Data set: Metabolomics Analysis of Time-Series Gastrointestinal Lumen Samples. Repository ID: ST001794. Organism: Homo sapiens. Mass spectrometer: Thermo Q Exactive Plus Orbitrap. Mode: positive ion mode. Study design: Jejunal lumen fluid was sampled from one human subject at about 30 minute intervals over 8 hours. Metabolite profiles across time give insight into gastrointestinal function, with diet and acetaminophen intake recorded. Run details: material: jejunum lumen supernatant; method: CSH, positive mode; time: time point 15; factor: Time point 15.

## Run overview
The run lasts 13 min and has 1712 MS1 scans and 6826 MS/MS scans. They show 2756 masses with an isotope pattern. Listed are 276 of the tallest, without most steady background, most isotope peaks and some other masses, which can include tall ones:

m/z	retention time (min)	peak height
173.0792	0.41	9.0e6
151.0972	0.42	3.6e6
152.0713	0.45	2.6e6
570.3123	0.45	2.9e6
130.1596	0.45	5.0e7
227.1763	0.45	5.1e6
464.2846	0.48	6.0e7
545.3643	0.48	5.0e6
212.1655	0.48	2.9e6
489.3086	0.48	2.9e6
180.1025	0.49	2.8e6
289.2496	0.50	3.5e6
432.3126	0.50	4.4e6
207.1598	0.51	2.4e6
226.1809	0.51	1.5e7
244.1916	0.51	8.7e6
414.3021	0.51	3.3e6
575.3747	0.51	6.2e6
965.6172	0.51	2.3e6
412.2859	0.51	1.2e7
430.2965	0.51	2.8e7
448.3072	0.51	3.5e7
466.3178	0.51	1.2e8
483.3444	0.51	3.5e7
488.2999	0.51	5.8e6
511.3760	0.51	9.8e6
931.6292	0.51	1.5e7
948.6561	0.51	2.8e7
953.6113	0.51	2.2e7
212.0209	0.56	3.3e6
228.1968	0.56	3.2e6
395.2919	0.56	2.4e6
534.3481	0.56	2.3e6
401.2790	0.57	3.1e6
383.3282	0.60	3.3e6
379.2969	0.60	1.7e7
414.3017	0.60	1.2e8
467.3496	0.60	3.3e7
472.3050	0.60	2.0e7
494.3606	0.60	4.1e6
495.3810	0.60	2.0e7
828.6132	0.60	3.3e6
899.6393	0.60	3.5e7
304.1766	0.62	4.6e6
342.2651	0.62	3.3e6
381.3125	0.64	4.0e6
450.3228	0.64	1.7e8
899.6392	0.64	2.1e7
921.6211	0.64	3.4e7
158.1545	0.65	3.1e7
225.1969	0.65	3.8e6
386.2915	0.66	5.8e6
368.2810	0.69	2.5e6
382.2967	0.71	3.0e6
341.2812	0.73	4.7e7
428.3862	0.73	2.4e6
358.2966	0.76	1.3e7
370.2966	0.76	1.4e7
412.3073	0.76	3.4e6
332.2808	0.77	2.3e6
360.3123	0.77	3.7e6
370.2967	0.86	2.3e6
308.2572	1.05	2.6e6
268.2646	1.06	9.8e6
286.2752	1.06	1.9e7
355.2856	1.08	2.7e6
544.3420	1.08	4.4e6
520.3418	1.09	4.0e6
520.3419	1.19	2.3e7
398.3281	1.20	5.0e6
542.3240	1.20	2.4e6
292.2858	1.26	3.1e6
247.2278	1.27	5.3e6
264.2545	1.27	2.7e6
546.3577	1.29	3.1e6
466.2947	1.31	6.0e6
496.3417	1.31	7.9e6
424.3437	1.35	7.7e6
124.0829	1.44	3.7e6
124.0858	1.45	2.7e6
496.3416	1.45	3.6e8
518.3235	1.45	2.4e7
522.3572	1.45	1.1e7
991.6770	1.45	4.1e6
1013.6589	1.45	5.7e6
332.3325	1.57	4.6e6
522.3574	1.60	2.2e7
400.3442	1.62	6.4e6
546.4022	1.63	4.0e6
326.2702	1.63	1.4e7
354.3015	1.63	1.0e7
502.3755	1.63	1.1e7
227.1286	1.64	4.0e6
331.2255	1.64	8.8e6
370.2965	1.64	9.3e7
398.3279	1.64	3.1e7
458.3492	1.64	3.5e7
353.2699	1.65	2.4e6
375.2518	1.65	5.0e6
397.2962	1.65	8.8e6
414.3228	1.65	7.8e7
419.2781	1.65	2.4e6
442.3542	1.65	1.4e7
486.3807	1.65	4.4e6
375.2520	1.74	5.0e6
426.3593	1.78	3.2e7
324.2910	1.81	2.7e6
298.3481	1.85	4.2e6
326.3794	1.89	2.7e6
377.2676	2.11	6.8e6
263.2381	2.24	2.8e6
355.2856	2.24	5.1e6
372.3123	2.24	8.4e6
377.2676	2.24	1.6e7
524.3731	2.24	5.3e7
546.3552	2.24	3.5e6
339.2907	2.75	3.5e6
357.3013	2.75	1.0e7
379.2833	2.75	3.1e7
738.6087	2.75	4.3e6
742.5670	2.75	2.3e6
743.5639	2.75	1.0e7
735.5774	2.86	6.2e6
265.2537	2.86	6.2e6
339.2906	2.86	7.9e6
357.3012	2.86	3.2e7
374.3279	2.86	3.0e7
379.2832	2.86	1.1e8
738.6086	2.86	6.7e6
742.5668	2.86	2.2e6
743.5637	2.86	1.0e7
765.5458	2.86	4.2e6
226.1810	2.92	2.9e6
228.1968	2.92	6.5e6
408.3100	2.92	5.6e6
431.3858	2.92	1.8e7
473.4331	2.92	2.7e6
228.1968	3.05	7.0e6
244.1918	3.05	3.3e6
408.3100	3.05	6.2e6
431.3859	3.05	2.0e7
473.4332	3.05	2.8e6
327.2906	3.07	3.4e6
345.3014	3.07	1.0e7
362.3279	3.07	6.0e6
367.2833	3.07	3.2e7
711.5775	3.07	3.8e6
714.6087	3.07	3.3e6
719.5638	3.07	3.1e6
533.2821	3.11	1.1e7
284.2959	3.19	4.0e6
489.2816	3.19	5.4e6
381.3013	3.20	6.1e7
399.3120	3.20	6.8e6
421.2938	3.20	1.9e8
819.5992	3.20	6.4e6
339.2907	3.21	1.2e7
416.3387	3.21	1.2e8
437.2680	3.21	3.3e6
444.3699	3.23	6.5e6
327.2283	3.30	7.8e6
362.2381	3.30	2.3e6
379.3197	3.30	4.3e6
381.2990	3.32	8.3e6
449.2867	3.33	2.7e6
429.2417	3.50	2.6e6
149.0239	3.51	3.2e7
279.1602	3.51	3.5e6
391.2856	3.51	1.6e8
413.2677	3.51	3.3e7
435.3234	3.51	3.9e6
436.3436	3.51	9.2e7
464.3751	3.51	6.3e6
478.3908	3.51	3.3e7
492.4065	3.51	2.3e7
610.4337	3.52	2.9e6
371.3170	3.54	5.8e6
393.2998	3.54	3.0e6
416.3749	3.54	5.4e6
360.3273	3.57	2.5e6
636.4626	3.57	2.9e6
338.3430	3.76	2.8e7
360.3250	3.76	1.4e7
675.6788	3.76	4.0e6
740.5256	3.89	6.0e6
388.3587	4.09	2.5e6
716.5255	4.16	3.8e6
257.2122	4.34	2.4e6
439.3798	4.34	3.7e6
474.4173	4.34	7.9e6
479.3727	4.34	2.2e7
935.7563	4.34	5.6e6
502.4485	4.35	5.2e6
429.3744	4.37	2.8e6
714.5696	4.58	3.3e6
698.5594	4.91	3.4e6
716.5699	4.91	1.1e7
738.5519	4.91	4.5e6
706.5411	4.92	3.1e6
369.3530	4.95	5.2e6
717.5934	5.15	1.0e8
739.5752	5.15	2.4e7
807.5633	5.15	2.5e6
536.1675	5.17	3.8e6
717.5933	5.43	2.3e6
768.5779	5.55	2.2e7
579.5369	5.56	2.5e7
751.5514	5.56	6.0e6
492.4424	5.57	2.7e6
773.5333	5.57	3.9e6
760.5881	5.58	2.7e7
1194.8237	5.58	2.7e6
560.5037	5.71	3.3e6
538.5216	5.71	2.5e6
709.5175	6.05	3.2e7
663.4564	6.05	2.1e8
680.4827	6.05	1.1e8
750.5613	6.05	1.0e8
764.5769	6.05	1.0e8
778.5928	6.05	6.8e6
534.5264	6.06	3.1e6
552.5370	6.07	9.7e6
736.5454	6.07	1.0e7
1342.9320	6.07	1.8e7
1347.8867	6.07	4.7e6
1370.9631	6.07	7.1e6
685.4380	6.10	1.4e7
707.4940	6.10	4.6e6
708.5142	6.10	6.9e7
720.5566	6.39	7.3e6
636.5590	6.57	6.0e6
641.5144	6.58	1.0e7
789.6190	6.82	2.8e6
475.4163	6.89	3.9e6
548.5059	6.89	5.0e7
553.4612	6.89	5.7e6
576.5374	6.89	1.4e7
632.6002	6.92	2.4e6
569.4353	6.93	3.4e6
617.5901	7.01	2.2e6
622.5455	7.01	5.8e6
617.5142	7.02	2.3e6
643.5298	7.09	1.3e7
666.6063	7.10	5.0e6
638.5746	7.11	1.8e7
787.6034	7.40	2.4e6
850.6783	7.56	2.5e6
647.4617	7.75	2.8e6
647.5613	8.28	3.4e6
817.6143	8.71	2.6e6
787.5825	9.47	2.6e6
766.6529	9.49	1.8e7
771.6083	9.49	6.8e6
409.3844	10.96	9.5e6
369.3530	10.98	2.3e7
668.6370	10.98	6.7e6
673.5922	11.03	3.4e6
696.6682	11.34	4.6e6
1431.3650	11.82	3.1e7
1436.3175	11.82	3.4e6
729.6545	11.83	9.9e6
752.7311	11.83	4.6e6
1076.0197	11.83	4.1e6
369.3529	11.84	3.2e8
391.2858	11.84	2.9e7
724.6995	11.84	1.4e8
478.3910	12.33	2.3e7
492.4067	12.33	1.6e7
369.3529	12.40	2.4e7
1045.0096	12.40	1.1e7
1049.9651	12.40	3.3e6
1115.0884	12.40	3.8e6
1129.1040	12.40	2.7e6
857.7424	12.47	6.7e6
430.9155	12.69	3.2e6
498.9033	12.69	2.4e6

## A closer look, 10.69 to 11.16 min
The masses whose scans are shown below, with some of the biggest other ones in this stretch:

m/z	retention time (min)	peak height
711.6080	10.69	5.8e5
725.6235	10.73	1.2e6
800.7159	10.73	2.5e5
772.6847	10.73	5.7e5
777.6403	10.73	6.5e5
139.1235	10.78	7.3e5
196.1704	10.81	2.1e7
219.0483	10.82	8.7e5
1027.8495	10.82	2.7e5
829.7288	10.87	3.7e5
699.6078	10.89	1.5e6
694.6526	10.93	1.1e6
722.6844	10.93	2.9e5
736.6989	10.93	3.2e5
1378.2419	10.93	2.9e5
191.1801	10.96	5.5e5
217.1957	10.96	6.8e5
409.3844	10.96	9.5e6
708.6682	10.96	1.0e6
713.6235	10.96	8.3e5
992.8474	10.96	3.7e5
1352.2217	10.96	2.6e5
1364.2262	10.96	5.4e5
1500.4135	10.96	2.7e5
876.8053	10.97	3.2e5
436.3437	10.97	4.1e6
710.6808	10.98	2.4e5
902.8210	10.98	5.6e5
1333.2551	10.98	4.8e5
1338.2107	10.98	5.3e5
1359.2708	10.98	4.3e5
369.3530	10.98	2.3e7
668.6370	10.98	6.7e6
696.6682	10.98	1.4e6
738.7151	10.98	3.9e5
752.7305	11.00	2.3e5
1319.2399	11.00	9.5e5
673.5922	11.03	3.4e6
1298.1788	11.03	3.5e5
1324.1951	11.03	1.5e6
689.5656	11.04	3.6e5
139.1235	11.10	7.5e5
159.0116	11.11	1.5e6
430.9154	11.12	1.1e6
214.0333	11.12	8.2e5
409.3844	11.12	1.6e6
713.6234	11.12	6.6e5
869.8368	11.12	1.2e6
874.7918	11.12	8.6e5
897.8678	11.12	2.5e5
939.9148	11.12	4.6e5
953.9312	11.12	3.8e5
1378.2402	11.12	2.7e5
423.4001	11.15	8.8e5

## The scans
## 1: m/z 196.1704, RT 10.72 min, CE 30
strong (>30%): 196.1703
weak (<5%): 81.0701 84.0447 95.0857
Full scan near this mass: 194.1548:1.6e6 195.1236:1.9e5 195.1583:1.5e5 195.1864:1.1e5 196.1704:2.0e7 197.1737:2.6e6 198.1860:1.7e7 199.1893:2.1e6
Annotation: The ion is C12H22NO+. Estimated probability 1.00.
Peaks: m/z 196.1703 precursor; m/z 95.0857 C7H11+; m/z 84.0447 C4H6NO+; m/z 81.0701 C6H9+

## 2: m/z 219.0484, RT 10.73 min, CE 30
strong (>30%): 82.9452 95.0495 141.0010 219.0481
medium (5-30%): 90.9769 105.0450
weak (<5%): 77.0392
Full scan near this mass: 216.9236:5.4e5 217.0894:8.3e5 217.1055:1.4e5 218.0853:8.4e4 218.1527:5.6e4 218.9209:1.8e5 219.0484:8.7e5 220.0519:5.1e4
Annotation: C12H10O2S, seen as [M+H]+; assigned to Diphenylsulfone, O=S(=O)(c1ccccc1)c1ccccc1. Estimated probability 0.91. Likely class: Benzene and substituted derivatives.
Peaks: m/z 219.0481 precursor; m/z 141.0010 C6H5O2S+ (*S(=O)(=O)c1ccccc1); m/z 95.0495 C6H7O+; m/z 77.0392 C6H5+ phenyl
Candidates for C12H10O2S [M+H]+, with the chance of each: Diphenylsulfone, O=S(=O)(c1ccccc1)c1ccccc1: 0.91; something else: 0.09

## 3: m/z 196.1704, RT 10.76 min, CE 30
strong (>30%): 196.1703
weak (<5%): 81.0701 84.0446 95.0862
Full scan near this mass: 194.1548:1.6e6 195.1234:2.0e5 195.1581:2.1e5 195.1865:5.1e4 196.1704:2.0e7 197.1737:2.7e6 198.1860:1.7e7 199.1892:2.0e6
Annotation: The ion is C12H22NO+. Estimated probability 1.00.
Peaks: m/z 196.1703 precursor; m/z 95.0862 C7H11+; m/z 84.0446 C4H6NO+; m/z 81.0701 C6H9+

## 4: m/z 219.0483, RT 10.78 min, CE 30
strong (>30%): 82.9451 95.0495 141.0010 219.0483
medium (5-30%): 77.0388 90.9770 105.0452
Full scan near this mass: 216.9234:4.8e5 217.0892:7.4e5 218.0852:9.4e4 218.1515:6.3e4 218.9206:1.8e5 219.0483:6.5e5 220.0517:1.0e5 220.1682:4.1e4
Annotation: C12H10O2S, seen as [M+H]+; assigned to Diphenylsulfone, O=S(=O)(c1ccccc1)c1ccccc1. Estimated probability 0.91. Likely class: Benzene and substituted derivatives.
Peaks: m/z 219.0483 precursor; m/z 141.0010 C6H5O2S+ (*S(=O)(=O)c1ccccc1); m/z 95.0495 C6H7O+; m/z 77.0388 C6H5+ phenyl
Candidates for C12H10O2S [M+H]+, with the chance of each: Diphenylsulfone, O=S(=O)(c1ccccc1)c1ccccc1: 0.91; something else: 0.09

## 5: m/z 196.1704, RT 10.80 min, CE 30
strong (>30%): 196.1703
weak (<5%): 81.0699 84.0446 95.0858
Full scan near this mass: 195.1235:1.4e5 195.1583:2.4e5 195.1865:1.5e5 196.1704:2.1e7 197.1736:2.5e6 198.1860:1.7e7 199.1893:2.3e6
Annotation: The ion is C12H22NO+. Estimated probability 1.00.
Peaks: m/z 196.1703 precursor; m/z 95.0858 C7H11+; m/z 84.0446 C4H6NO+; m/z 81.0699 C6H9+

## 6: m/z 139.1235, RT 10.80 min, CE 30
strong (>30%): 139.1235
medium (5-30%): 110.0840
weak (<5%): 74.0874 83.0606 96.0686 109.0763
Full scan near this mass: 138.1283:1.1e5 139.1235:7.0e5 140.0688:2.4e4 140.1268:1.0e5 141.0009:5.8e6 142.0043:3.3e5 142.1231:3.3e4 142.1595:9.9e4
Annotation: The ion is C8H15N2+. Estimated probability 1.00.
Peaks: m/z 139.1235 precursor; m/z 109.0763 C6H9N2+ (C2H6 lost); m/z 83.0606 C4H7N2+ (C4H8 lost)
Candidates, with the chance of each: C4mim, CCCCn1cc[n+](C)c1 as [M]+: 0.20; 5-butan-2-yl-2-methyl-1H-imidazole, CCC(C)c1cnc(C)[nH]1 as [M+H]+: 0.09; 5-butan-2-yl-1-methylimidazole, CCC(C)c1cncn1C as [M+H]+: 0.05; something else: 0.66

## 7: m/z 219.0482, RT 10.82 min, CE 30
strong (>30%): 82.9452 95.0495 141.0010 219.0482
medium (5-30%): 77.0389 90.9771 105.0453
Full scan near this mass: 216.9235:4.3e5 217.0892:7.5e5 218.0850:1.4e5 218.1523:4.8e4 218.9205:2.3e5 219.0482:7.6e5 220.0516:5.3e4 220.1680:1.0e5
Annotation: C12H10O2S, seen as [M+H]+; assigned to Diphenylsulfone, O=S(=O)(c1ccccc1)c1ccccc1. Estimated probability 0.91. Likely class: Benzene and substituted derivatives.
Peaks: m/z 219.0482 precursor; m/z 141.0010 C6H5O2S+ (*S(=O)(=O)c1ccccc1); m/z 95.0495 C6H7O+; m/z 77.0389 C6H5+ phenyl
Candidates for C12H10O2S [M+H]+, with the chance of each: Diphenylsulfone, O=S(=O)(c1ccccc1)c1ccccc1: 0.91; something else: 0.09

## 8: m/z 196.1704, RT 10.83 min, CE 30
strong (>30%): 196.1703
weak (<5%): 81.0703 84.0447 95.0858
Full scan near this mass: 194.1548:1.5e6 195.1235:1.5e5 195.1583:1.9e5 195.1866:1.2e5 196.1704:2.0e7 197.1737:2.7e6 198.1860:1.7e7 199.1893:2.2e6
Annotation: The ion is C12H22NO+. Estimated probability 1.00.
Peaks: m/z 196.1703 precursor; m/z 95.0858 C7H11+; m/z 84.0447 C4H6NO+; m/z 81.0703 C6H9+

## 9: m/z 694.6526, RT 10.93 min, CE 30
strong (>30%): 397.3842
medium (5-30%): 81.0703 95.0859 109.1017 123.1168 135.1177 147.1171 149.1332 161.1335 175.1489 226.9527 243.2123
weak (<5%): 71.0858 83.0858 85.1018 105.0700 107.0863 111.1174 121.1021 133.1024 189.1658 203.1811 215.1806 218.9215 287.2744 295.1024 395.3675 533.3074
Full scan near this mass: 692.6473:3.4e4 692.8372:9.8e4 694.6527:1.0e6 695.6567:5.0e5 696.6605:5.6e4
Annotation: Ion C47H84NO2+, likely [M+NH4]+ of C47H80O2; structure open. Estimated probability 0.96. Likely class: Steroids and steroid derivatives.
Peaks: m/z 397.3842 C29H49+; m/z 395.3675 C29H47+; m/z 287.2744 C21H35+; m/z 243.2123 C18H27+; m/z 175.1489 C13H19+; m/z 161.1335 C12H17+; m/z 149.1332 C11H17+; m/z 147.1171 C11H15+; m/z 135.1177 C10H15+; m/z 133.1024 C10H13+; m/z 123.1168 C9H15+; m/z 121.1021 C9H13+; m/z 109.1017 C8H13+; m/z 95.0859 C7H11+; m/z 85.1018 C6H13+; m/z 83.0858 C6H11+; m/z 81.0703 C6H9+; m/z 71.0858 C5H11+
Candidates for C47H80O2 [M+NH4]+, with the chance of each: CCCCCCCCC=CCC=CCCCCC(=O)OC1CCC2(C)C(=CCC3C2CCC2(C)C(C(C)CCC(CC)C(C)C)CCC32)C1 (in silico): 0.09; CCCCCCCCCC=CC=CCCCCCC(=O)OC1CCC2(C)C(=CCC3C2CCC2(C)C(C(C)CCC(C)C(C)C)CCC32)C1: 0.04; something else: 0.87

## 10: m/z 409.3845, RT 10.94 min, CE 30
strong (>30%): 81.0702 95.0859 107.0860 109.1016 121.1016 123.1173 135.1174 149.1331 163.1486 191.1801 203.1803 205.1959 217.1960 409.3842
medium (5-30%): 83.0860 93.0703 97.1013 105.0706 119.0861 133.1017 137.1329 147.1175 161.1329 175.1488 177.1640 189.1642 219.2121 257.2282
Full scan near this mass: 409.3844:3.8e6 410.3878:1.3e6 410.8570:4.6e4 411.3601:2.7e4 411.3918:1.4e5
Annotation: The ion is C30H49+. Estimated probability 1.00.
Peaks: m/z 409.3842 precursor; m/z 257.2282 C19H29+; m/z 219.2121 C16H27+; m/z 217.1960 C16H25+; m/z 205.1959 C15H25+; m/z 203.1803 C15H23+; m/z 191.1801 C14H23+; m/z 189.1642 C14H21+; m/z 177.1640 C13H21+; m/z 175.1488 C13H19+; m/z 163.1486 C12H19+; m/z 161.1329 C12H17+; m/z 149.1331 C11H17+; m/z 147.1175 C11H15+; m/z 137.1329 C10H17+; m/z 135.1174 C10H15+; m/z 133.1017 C10H13+; m/z 123.1173 C9H15+; m/z 121.1016 C9H13+; m/z 119.0861 C9H11+; m/z 109.1016 C8H13+; m/z 107.0860 C8H11+; m/z 105.0706 C8H9+; m/z 97.1013 C7H13+; m/z 95.0859 C7H11+; m/z 93.0703 C7H9+; m/z 83.0860 C6H11+; m/z 81.0702 C6H9+

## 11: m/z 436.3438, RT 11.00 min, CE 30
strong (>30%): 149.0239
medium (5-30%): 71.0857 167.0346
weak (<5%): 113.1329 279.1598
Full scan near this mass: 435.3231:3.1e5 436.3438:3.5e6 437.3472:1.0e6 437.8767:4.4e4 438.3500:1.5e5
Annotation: Ion C26H46NO4+, likely [M+NH4]+ of C26H42O4; structure open. Estimated probability 0.93. Likely class: Benzene and substituted derivatives.
Peaks: m/z 167.0346 C8H7O4+; m/z 149.0239 C8H5O3+; m/z 71.0857 C5H11+
Candidates for C26H42O4 [M+NH4]+, with the chance of each: Dinonyl phthalate, CCCCCCCCCOC(=O)c1ccccc1C(=O)OCCCCCCCCC: 0.11; Octyl decyl phthalate, CCCCCCCCCCOC(=O)c1ccccc1C(=O)OCCCCCCCC: 0.05; 1-O-heptyl 2-O-undecyl benzene-1,2-dicarboxylate, CCCCCCCCCCCOC(=O)c1ccccc1C(=O)OCCCCCCC: 0.04; bis(2-ethylheptyl) benzene-1,2-dicarboxylate, CCCCCC(CC)COC(=O)c1ccccc1C(=O)OCC(CC)CCCCC: 0.03; something else: 0.77

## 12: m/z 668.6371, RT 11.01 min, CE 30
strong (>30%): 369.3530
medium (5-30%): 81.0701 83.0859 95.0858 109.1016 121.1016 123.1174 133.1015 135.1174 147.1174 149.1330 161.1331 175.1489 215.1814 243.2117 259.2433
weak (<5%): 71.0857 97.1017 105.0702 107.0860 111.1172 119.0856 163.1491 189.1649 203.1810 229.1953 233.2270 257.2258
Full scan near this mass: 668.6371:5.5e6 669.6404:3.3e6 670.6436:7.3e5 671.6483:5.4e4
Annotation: [M+NH4]+ of CE 18:1, C45H78O2 (rule-based lipid annotation).
Peaks: m/z 369.3530 C27H45+; m/z 259.2433 C19H31+; m/z 243.2117 C18H27+; m/z 233.2270 C17H29+; m/z 203.1810 C15H23+; m/z 189.1649 C14H21+; m/z 175.1489 C13H19+; m/z 161.1331 C12H17+; m/z 149.1330 C11H17+; m/z 147.1174 C11H15+; m/z 135.1174 C10H15+; m/z 133.1015 C10H13+; m/z 123.1174 C9H15+; m/z 121.1016 C9H13+; m/z 109.1016 C8H13+; m/z 107.0860 C8H11+; m/z 97.1017 C7H13+; m/z 95.0858 C7H11+; m/z 83.0859 C6H11+; m/z 81.0701 C6H9+; m/z 71.0857 C5H11+

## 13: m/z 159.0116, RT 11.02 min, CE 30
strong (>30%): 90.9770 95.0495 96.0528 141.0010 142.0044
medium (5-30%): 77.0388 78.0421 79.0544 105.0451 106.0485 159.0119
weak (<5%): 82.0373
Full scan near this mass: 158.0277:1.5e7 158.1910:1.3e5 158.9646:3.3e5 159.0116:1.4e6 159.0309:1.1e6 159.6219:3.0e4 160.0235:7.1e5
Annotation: The ion is C6H7O3S+. Much of the strong signal is not assigned to this ion. The spectrum may be mixed.

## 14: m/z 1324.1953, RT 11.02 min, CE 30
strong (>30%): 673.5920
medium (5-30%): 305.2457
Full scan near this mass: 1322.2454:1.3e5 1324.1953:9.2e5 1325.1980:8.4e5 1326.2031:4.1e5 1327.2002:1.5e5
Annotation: Best ion formula, uncertain: C90H156NaO4+. Another ion of the same compound would help confirm this. Much of the strong signal is not assigned to this ion.

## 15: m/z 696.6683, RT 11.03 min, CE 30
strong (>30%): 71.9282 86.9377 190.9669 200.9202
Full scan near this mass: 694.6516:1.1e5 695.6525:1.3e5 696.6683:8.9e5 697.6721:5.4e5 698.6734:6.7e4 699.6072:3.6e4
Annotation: Reads as inorganic or metal-containing ion. Estimated probability 0.65.

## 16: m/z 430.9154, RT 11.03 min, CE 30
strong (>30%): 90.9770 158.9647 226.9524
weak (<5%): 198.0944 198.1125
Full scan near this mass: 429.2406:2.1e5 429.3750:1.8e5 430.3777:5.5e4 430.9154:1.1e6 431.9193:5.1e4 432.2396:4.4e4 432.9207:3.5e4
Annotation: Reads as salt cluster ion. Estimated probability 0.84.

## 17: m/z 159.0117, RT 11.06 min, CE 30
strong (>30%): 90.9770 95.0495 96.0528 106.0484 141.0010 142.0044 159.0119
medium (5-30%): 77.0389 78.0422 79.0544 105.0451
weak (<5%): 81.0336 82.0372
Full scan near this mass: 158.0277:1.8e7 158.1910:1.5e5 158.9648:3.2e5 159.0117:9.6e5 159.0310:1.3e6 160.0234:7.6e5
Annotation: The ion is C6H7O3S+. Much of the strong signal is not assigned to this ion. The spectrum may be mixed.

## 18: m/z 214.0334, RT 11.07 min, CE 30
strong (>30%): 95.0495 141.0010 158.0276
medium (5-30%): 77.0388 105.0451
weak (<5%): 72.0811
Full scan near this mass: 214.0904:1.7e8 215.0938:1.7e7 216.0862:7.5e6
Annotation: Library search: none. No confident formula. The spectrum may be mixed.

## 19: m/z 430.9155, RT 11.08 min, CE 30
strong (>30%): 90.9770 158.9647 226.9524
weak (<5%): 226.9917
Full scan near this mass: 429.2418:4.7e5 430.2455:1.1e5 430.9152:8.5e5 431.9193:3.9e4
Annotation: Reads as salt cluster ion. Estimated probability 0.84.

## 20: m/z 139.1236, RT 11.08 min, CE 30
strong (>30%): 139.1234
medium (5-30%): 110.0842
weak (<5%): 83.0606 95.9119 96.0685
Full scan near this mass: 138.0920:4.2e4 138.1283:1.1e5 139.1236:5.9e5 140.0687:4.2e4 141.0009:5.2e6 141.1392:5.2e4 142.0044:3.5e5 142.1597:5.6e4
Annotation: The ion is C8H15N2+. Estimated probability 1.00.
Peaks: m/z 139.1234 precursor; m/z 83.0606 C4H7N2+ (C4H8 lost)
Candidates, with the chance of each: C4mim, CCCCn1cc[n+](C)c1 as [M]+: 0.20; 5-butan-2-yl-2-methyl-1H-imidazole, CCC(C)c1cnc(C)[nH]1 as [M+H]+: 0.09; 5-butan-2-yl-1-methylimidazole, CCC(C)c1cncn1C as [M+H]+: 0.05; something else: 0.66

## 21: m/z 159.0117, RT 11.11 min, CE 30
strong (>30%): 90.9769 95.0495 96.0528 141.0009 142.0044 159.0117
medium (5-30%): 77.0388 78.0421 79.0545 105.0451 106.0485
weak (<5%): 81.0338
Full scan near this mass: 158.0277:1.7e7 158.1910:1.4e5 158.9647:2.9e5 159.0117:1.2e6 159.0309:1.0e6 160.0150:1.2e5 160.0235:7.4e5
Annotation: The ion is C6H7O3S+. Much of the strong signal is not assigned to this ion. The spectrum may be mixed.

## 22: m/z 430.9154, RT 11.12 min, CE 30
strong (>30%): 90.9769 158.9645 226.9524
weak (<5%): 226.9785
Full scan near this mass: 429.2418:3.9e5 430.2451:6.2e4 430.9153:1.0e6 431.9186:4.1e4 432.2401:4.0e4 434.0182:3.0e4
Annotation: Reads as salt cluster ion. Estimated probability 0.84.

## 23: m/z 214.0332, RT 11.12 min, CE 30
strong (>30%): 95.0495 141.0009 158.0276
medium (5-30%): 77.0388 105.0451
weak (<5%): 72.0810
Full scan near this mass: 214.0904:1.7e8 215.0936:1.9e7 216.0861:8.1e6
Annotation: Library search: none. No confident formula. The spectrum may be mixed.

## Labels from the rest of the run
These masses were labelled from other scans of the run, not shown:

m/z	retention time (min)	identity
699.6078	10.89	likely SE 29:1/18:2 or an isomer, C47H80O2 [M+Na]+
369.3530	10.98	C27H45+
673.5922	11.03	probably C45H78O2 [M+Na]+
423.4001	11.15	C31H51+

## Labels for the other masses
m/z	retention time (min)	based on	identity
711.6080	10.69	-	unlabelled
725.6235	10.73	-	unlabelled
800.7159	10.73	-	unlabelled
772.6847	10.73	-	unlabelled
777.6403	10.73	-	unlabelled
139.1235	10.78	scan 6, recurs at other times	C8H15N2+ (perhaps background, or a peak's tail)
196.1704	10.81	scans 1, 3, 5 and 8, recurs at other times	C12H22NO+ (perhaps background, or a peak's tail)
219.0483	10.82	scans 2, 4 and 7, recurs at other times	Diphenylsulfone, C12H10O2S [M+H]+, usually a lab contaminant (perhaps background, or a peak's tail)
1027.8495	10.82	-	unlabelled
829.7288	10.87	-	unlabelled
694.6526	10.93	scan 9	probably C47H80O2 [M+NH4]+
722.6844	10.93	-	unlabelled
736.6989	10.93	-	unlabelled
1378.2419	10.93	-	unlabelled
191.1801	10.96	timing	probably an in-source fragment of the molecule that gives 409.3844 (C30H49+)
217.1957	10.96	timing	probably an in-source fragment of the molecule that gives 409.3844 (C30H49+)
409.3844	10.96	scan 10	C30H49+
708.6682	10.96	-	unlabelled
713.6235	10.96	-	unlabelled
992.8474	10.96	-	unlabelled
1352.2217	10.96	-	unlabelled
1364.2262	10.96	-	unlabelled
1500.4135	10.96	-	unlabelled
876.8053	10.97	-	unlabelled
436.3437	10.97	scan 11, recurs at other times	probably C26H42O4 [M+NH4]+ (perhaps background, or a peak's tail)
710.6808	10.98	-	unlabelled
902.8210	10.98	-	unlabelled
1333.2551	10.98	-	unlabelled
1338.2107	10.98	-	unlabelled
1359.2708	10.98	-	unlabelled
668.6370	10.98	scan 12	CE 18:1, C45H78O2 [M+NH4]+
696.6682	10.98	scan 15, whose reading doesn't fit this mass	unlabelled
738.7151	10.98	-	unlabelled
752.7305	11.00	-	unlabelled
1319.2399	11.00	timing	probably [2M+NH4]+ of the molecule that gives 668.6370 (CE 18:1)
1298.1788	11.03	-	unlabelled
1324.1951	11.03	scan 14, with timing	probably [2M+Na]+ of the molecule that gives 673.5922 (C45H78O2)
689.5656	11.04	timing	probably [M+K]+ of the molecule that gives 673.5922 (C45H78O2)
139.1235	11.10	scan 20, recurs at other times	C8H15N2+ (perhaps background, or a peak's tail)
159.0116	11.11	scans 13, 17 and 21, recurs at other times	probably C6H7O3S+ (the spectrum may be mixed) (perhaps background, or a peak's tail)
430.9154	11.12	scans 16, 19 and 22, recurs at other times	probably a salt cluster ion (perhaps background, or a peak's tail)
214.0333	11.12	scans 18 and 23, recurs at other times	unlabelled (perhaps background, or a peak's tail)
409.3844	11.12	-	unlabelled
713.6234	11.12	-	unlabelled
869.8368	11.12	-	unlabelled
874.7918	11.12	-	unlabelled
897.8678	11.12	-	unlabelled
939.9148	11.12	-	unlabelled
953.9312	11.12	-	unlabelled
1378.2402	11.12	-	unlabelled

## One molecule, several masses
- At 10.98 min, 2 masses probably come from one molecule, CE 18:1 (C45H78O2): 668.6370 [M+NH4]+ and 1319.2399 [2M+NH4]+.
- At 11.03 min, 3 masses probably come from one molecule, C45H78O2: 673.5922 [M+Na]+, 689.5656 [M+K]+ and 1324.1951 [2M+Na]+.